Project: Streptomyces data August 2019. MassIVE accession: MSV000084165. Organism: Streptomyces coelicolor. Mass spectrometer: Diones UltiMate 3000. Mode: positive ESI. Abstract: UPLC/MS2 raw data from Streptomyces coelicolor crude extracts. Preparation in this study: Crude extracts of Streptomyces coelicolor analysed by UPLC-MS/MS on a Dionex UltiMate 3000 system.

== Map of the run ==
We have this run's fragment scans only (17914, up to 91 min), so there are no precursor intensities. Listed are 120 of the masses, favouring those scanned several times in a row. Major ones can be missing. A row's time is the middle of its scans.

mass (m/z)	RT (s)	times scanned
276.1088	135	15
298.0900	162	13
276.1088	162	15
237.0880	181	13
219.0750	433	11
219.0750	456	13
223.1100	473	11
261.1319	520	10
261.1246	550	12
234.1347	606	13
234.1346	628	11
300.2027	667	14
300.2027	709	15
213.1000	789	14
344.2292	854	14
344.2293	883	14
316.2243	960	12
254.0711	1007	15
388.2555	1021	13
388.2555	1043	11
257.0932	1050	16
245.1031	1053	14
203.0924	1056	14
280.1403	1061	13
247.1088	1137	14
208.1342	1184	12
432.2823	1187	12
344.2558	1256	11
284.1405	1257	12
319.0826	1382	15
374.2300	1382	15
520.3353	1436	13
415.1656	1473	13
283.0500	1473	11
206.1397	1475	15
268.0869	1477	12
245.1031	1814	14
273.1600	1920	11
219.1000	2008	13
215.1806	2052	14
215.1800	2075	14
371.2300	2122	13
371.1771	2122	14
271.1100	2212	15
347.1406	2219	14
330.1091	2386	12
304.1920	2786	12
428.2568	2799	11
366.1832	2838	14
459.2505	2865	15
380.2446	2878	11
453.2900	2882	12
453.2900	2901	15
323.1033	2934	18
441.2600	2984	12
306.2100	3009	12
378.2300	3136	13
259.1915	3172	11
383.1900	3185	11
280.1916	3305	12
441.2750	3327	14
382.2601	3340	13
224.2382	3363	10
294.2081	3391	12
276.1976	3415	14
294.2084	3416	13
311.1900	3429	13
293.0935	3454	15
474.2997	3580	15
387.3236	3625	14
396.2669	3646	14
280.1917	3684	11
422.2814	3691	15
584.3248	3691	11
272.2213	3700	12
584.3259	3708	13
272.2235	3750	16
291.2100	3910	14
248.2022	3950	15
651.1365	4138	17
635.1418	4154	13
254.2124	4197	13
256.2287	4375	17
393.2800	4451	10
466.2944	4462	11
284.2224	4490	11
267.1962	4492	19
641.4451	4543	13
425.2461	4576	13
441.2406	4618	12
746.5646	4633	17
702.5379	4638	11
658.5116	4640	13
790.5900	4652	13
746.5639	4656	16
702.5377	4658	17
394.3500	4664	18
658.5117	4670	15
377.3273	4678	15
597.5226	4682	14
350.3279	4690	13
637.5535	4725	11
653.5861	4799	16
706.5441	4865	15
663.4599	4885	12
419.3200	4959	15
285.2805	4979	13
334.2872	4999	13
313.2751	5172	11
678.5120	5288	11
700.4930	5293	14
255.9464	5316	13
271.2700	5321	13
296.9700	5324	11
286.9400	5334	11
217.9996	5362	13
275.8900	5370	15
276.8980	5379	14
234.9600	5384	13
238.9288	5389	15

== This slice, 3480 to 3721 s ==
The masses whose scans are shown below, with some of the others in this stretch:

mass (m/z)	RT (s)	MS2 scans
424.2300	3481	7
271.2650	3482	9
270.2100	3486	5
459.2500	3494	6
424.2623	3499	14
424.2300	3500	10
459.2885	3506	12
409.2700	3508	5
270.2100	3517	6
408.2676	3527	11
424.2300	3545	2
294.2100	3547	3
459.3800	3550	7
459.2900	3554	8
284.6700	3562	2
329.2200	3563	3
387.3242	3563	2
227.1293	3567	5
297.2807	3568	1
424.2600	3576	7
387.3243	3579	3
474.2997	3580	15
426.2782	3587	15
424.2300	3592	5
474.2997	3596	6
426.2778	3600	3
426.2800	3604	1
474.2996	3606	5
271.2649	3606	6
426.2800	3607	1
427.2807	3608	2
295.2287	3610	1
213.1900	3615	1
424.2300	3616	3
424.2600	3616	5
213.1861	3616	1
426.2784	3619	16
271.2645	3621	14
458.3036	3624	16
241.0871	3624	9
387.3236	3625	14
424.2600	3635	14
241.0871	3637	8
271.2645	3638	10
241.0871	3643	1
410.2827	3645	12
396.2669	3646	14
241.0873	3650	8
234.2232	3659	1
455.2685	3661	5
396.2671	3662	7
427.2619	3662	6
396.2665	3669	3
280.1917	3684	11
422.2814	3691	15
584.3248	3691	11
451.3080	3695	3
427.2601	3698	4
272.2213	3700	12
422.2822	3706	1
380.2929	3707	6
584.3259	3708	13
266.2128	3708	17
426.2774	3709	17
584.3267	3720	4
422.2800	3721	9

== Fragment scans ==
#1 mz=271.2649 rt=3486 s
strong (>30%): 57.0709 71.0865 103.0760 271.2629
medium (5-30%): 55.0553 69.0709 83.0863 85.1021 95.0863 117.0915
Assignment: Fragments with one fitting formula: 117.0915 C6H13O2+, 103.0760 C5H11O2+, 85.1021 C6H13+, 83.0863 C6H11+.

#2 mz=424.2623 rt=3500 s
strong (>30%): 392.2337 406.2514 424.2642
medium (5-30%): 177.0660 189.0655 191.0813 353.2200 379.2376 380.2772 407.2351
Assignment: Neutral losses: NH3 to 407.2351, H2O to 406.2514.

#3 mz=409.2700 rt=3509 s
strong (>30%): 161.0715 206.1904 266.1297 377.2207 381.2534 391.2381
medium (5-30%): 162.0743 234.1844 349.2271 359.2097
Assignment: Neutral losses: C8H13NO5 to 206.1904. Fragments with one fitting formula: 161.0715 C9H9N2O+.

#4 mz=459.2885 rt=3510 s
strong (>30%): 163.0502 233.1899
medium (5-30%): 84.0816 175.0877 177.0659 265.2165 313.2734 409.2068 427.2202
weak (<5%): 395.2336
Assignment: Fragments with one fitting formula: 84.0816 C5H10N+. Often a marker: 84.0816 (lysine or pipecolate immonium); isomers are possible.

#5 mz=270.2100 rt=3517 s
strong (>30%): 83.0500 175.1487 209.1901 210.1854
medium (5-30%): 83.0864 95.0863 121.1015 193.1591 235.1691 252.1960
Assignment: Unassigned.

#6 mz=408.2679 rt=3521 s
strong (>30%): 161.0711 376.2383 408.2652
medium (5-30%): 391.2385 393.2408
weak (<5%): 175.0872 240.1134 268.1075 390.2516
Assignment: Ion C25H34N3O2+, likely [M+H]+ of C25H33N3O2; structure open.

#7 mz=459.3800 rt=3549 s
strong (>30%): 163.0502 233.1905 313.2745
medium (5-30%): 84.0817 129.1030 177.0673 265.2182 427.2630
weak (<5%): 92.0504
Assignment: Fragments with one fitting formula: 129.1030 C6H13N2O+, 84.0817 C5H10N+. Often a marker: 84.0817 (lysine or pipecolate immonium); isomers are possible.

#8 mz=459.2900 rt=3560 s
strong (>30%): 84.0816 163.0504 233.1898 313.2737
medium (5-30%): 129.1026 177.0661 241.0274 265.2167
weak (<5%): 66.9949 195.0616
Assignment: Fragments with one fitting formula: 129.1026 C6H13N2O+, 84.0816 C5H10N+. Often a marker: 84.0816 (lysine or pipecolate immonium); isomers are possible.

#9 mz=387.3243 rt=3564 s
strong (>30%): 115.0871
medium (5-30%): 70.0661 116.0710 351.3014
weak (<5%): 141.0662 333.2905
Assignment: [M+H]+ of C21H42N2O4; a weak lead is 3-hydroxyhexadecanoyl ornithine, CCCCCCCCCCCCCC(O)CC(=O)NC(CCCN)C(=O)O or something close to it.
Fragment ions: m/z 70.0661 C4H8N+; m/z 115.0871 C5H11N2O+; m/z 116.0710 C5H10NO2+

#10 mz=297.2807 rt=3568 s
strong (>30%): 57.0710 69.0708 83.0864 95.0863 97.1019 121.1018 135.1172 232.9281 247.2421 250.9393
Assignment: Ion formula C19H37O2+; adduct and structure open.
Fragment ions: m/z 57.0710 C4H9+; m/z 69.0708 C5H9+; m/z 83.0864 C6H11+; m/z 95.0863 C7H11+; m/z 97.1019 C7H13+; m/z 121.1018 C9H13+; m/z 135.1172 C10H15+

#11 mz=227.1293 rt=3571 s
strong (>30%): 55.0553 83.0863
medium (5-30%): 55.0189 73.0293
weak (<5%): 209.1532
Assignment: Ion C12H19O4+, likely [M+H]+ of C12H18O4; structure open.
Fragment ions: m/z 55.0189 C3H3O+; m/z 55.0553 C4H7+; m/z 73.0293 C3H5O2+; m/z 83.0863 C6H11+
Chance of each structure for C12H18O4 [M+H]+: 1,6-Bis(acryloyloxy)hexane, C=CC(=O)OCCCCCCOC(=O)C=C 49%; (3-methyl-5-prop-2-enoyloxypentyl) prop-2-enoate, C=CC(=O)OCCC(C)CCOC(=O)C=C 7%; 2-prop-2-enoyloxyhexyl prop-2-enoate, C=CC(=O)OCC(CCCC)OC(=O)C=C 4%; 5-prop-2-enoyloxyhexyl prop-2-enoate, C=CC(=O)OCCCCC(C)OC(=O)C=C 4%; other 36%

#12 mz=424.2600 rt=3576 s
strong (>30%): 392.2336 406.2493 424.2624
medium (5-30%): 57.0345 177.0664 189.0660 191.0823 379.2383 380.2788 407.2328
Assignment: Neutral losses: NH3 to 407.2328, H2O to 406.2493, CH4O to 392.2336, CH3NO to 379.2383.

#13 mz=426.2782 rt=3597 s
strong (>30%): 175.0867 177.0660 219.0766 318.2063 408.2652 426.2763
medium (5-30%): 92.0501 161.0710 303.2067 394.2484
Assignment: Fragments with one fitting formula: 92.0501 C6H6N+.

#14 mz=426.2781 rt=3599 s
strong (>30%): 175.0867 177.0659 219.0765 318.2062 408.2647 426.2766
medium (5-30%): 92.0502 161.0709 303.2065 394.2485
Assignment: Fragments with one fitting formula: 92.0502 C6H6N+.

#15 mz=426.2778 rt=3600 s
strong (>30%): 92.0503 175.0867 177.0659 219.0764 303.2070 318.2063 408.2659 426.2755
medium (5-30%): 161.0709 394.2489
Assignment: Fragments with one fitting formula: 92.0503 C6H6N+.

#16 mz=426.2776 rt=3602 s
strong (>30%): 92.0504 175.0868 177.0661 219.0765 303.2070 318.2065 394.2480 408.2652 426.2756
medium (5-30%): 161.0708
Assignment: Tentative composition C25H36N3O3+. This spectrum alone may not be enough to confirm it.

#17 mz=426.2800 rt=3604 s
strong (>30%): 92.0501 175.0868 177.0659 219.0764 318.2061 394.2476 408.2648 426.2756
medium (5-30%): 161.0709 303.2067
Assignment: Fragments with one fitting formula: 92.0501 C6H6N+.

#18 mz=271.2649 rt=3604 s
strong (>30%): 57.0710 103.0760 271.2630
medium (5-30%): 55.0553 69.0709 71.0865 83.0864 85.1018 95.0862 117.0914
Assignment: Fragments with one fitting formula: 117.0914 C6H13O2+, 103.0760 C5H11O2+, 85.1018 C6H13+, 83.0864 C6H11+, 71.0865 C5H11+.

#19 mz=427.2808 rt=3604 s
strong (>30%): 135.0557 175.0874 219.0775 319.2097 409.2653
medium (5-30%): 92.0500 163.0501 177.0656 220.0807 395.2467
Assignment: Fragments with one fitting formula: 135.0557 C7H7N2O+, 92.0500 C6H6N+.

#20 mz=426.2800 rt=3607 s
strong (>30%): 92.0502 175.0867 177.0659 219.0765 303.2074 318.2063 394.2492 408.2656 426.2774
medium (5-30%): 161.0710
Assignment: Fragments with one fitting formula: 92.0502 C6H6N+.

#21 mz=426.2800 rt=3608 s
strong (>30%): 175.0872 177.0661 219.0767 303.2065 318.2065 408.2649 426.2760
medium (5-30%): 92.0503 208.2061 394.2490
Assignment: Fragments with one fitting formula: 92.0503 C6H6N+.

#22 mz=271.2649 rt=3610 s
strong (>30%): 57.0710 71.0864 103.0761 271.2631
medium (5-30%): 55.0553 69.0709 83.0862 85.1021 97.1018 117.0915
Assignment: Fragments with one fitting formula: 117.0915 C6H13O2+, 103.0761 C5H11O2+, 97.1018 C7H13+, 85.1021 C6H13+, 83.0862 C6H11+, 71.0864 C5H11+.

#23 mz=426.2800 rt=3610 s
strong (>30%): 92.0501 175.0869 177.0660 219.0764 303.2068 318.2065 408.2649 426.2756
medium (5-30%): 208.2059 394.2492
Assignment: Fragments with one fitting formula: 92.0501 C6H6N+.

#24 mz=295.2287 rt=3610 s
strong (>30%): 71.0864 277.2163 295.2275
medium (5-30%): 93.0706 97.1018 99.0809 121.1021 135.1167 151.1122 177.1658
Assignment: Ion formula C18H31O3+; adduct and structure open.

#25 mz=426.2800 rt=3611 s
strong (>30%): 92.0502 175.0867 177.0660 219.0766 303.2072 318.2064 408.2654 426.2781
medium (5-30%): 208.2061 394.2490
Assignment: Fragments with one fitting formula: 92.0502 C6H6N+.

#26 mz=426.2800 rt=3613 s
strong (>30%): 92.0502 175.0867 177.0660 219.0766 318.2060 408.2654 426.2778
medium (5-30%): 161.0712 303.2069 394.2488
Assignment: Fragments with one fitting formula: 92.0502 C6H6N+.

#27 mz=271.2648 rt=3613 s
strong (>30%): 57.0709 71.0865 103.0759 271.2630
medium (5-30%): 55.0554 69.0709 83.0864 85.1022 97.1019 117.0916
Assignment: Fragments with one fitting formula: 117.0916 C6H13O2+, 103.0759 C5H11O2+, 97.1019 C7H13+, 85.1022 C6H13+, 83.0864 C6H11+.

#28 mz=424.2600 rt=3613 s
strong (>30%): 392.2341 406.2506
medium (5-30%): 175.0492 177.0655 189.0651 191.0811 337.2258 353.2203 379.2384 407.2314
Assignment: Neutral losses: H2O to 406.2506, CH4O to 392.2341, CH3NO to 379.2384.

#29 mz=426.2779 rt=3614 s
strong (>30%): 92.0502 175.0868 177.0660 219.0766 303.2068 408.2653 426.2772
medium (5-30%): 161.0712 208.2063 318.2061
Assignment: Fragments with one fitting formula: 92.0502 C6H6N+.

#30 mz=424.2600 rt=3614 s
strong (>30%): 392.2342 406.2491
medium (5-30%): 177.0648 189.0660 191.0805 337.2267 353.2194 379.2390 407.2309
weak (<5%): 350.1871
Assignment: Neutral losses: H2O to 406.2491, CH4O to 392.2342, CH3NO to 379.2390. Candidate ion formulas, none certain: C23H35N3NaO3+, score 0.20.

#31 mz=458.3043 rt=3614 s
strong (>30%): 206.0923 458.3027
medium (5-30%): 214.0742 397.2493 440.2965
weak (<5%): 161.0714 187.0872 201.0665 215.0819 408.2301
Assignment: Tentative composition C26H40N3O4+. This spectrum alone may not be enough to confirm it.

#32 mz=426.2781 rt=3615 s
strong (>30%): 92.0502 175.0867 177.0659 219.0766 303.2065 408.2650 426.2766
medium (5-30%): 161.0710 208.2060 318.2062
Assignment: Fragments with one fitting formula: 92.0502 C6H6N+.

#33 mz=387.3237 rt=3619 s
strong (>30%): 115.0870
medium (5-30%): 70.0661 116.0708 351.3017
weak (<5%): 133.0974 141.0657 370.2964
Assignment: Formula C21H42N2O4, ion [M+H]+. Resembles 3-hydroxyhexadecanoyl ornithine (CCCCCCCCCCCCCC(O)CC(=O)NC(CCCN)C(=O)O) but not peak for peak; possibly an isomer. The isomer (3-hydroxypentadecanoyl)lysine fits about as well.
Fragment ions: m/z 70.0661 C4H8N+; m/z 115.0870 C5H11N2O+; m/z 116.0708 C5H10NO2+; m/z 133.0974 C5H13N2O2+; m/z 351.3017 C21H39N2O2+ loss of 2 H2O

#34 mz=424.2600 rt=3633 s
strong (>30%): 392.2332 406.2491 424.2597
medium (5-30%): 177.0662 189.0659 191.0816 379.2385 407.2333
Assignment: Neutral losses: NH3 to 407.2333, H2O to 406.2491, CH4O to 392.2332, CH3NO to 379.2385.

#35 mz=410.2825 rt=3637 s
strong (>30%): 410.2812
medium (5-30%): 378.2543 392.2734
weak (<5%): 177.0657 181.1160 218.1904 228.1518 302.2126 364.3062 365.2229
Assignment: Ion C25H36N3O2+, likely [M+H]+ of C25H35N3O2; structure open.

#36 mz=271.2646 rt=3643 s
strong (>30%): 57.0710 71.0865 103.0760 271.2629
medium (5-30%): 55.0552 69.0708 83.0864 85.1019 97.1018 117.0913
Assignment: Fragments with one fitting formula: 117.0913 C6H13O2+, 103.0760 C5H11O2+, 97.1018 C7H13+, 85.1019 C6H13+, 83.0864 C6H11+, 71.0865 C5H11+, 69.0708 C5H9+.

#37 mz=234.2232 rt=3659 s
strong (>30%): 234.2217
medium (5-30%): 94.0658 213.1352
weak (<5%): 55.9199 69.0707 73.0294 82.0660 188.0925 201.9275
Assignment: Fragments with one fitting formula: 94.0658 C6H8N+, 69.0707 C5H9+.

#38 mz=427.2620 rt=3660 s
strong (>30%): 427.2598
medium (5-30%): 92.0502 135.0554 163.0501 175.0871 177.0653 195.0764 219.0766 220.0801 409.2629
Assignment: Ion formula C25H35N2O4+; adduct and structure open. This scan alone may not settle the call.

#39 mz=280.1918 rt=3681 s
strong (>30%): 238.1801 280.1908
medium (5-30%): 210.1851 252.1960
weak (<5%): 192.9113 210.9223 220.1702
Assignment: Ion formula C16H26NO3+; adduct and structure open. Another ion of the same compound would help confirm this.

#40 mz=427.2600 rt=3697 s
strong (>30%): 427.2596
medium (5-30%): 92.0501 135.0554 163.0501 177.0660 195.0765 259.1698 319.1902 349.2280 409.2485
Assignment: Tentative composition C25H35N2O4+. This scan alone may not settle the call.

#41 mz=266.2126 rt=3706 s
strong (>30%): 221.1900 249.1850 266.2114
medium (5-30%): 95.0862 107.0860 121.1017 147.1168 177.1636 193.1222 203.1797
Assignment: Tentative composition C16H28NO2+. This scan alone may not settle the call.

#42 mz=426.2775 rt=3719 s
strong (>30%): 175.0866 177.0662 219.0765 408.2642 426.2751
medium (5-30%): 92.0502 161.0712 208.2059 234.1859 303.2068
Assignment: Fragments with one fitting formula: 92.0502 C6H6N+.

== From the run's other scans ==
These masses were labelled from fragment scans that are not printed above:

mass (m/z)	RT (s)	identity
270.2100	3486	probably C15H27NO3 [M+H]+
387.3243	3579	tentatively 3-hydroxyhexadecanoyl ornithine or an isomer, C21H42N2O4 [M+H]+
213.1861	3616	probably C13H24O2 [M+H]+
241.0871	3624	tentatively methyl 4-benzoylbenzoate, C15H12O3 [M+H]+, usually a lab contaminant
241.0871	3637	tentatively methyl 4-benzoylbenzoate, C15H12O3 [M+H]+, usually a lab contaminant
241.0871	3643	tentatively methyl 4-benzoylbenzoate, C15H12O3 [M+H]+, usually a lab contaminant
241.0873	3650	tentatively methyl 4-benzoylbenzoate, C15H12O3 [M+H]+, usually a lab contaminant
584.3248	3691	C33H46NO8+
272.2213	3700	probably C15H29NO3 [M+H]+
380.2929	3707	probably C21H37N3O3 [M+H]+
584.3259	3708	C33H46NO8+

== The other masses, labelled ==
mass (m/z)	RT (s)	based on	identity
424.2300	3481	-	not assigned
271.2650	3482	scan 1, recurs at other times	not assigned (perhaps background, or a peak's tail)
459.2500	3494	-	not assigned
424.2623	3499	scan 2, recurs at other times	not assigned (perhaps background, or a peak's tail)
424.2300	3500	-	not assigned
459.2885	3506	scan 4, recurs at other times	not assigned (perhaps background, or a peak's tail)
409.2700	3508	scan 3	not assigned
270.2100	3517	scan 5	not assigned
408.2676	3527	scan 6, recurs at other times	probably C25H33N3O2 [M+H]+ (perhaps background, or a peak's tail)
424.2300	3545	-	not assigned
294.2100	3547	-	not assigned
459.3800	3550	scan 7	not assigned
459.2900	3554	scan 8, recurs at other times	not assigned (perhaps background, or a peak's tail)
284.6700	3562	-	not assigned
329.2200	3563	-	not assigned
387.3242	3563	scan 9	tentatively 3-hydroxyhexadecanoyl ornithine or an isomer, C21H42N2O4 [M+H]+
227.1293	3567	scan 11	probably C12H18O4 [M+H]+
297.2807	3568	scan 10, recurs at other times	C19H37O2+ (perhaps background, or a peak's tail)
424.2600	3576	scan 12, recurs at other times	not assigned (perhaps background, or a peak's tail)
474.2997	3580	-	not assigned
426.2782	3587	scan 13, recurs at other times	not assigned (perhaps background, or a peak's tail)
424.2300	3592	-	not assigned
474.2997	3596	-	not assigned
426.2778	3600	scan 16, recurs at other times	tentatively C25H36N3O3+ (perhaps background, or a peak's tail)
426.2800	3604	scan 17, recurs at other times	not assigned (perhaps background, or a peak's tail)
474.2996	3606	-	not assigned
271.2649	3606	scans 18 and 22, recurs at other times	not assigned (perhaps background, or a peak's tail)
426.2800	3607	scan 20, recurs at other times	not assigned (perhaps background, or a peak's tail)
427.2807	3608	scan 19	not assigned
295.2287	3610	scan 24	probably C18H31O3+
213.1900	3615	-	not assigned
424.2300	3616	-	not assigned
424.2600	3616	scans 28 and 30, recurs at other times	not assigned (perhaps background, or a peak's tail)
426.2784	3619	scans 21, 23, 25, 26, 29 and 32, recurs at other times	not assigned (perhaps background, or a peak's tail)
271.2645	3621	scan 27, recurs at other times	not assigned (perhaps background, or a peak's tail)
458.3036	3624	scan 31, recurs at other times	tentatively C26H40N3O4+ (perhaps background, or a peak's tail)
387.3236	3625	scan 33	tentatively 3-hydroxyhexadecanoyl ornithine or an isomer, C21H42N2O4 [M+H]+
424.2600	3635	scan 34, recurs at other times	not assigned (perhaps background, or a peak's tail)
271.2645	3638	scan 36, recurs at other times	not assigned (perhaps background, or a peak's tail)
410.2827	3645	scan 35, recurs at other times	probably C25H35N3O2 [M+H]+ (perhaps background, or a peak's tail)
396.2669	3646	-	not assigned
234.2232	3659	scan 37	not assigned
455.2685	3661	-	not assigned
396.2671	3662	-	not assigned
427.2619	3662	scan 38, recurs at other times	probably C25H35N2O4+ (perhaps background, or a peak's tail)
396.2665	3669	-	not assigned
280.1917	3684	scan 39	probably C16H26NO3+
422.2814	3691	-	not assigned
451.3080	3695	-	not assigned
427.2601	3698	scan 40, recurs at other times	tentatively C25H35N2O4+ (perhaps background, or a peak's tail)
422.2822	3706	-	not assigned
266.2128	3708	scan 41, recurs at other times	tentatively C16H28NO2+ (perhaps background, or a peak's tail)
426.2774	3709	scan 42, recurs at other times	not assigned (perhaps background, or a peak's tail)
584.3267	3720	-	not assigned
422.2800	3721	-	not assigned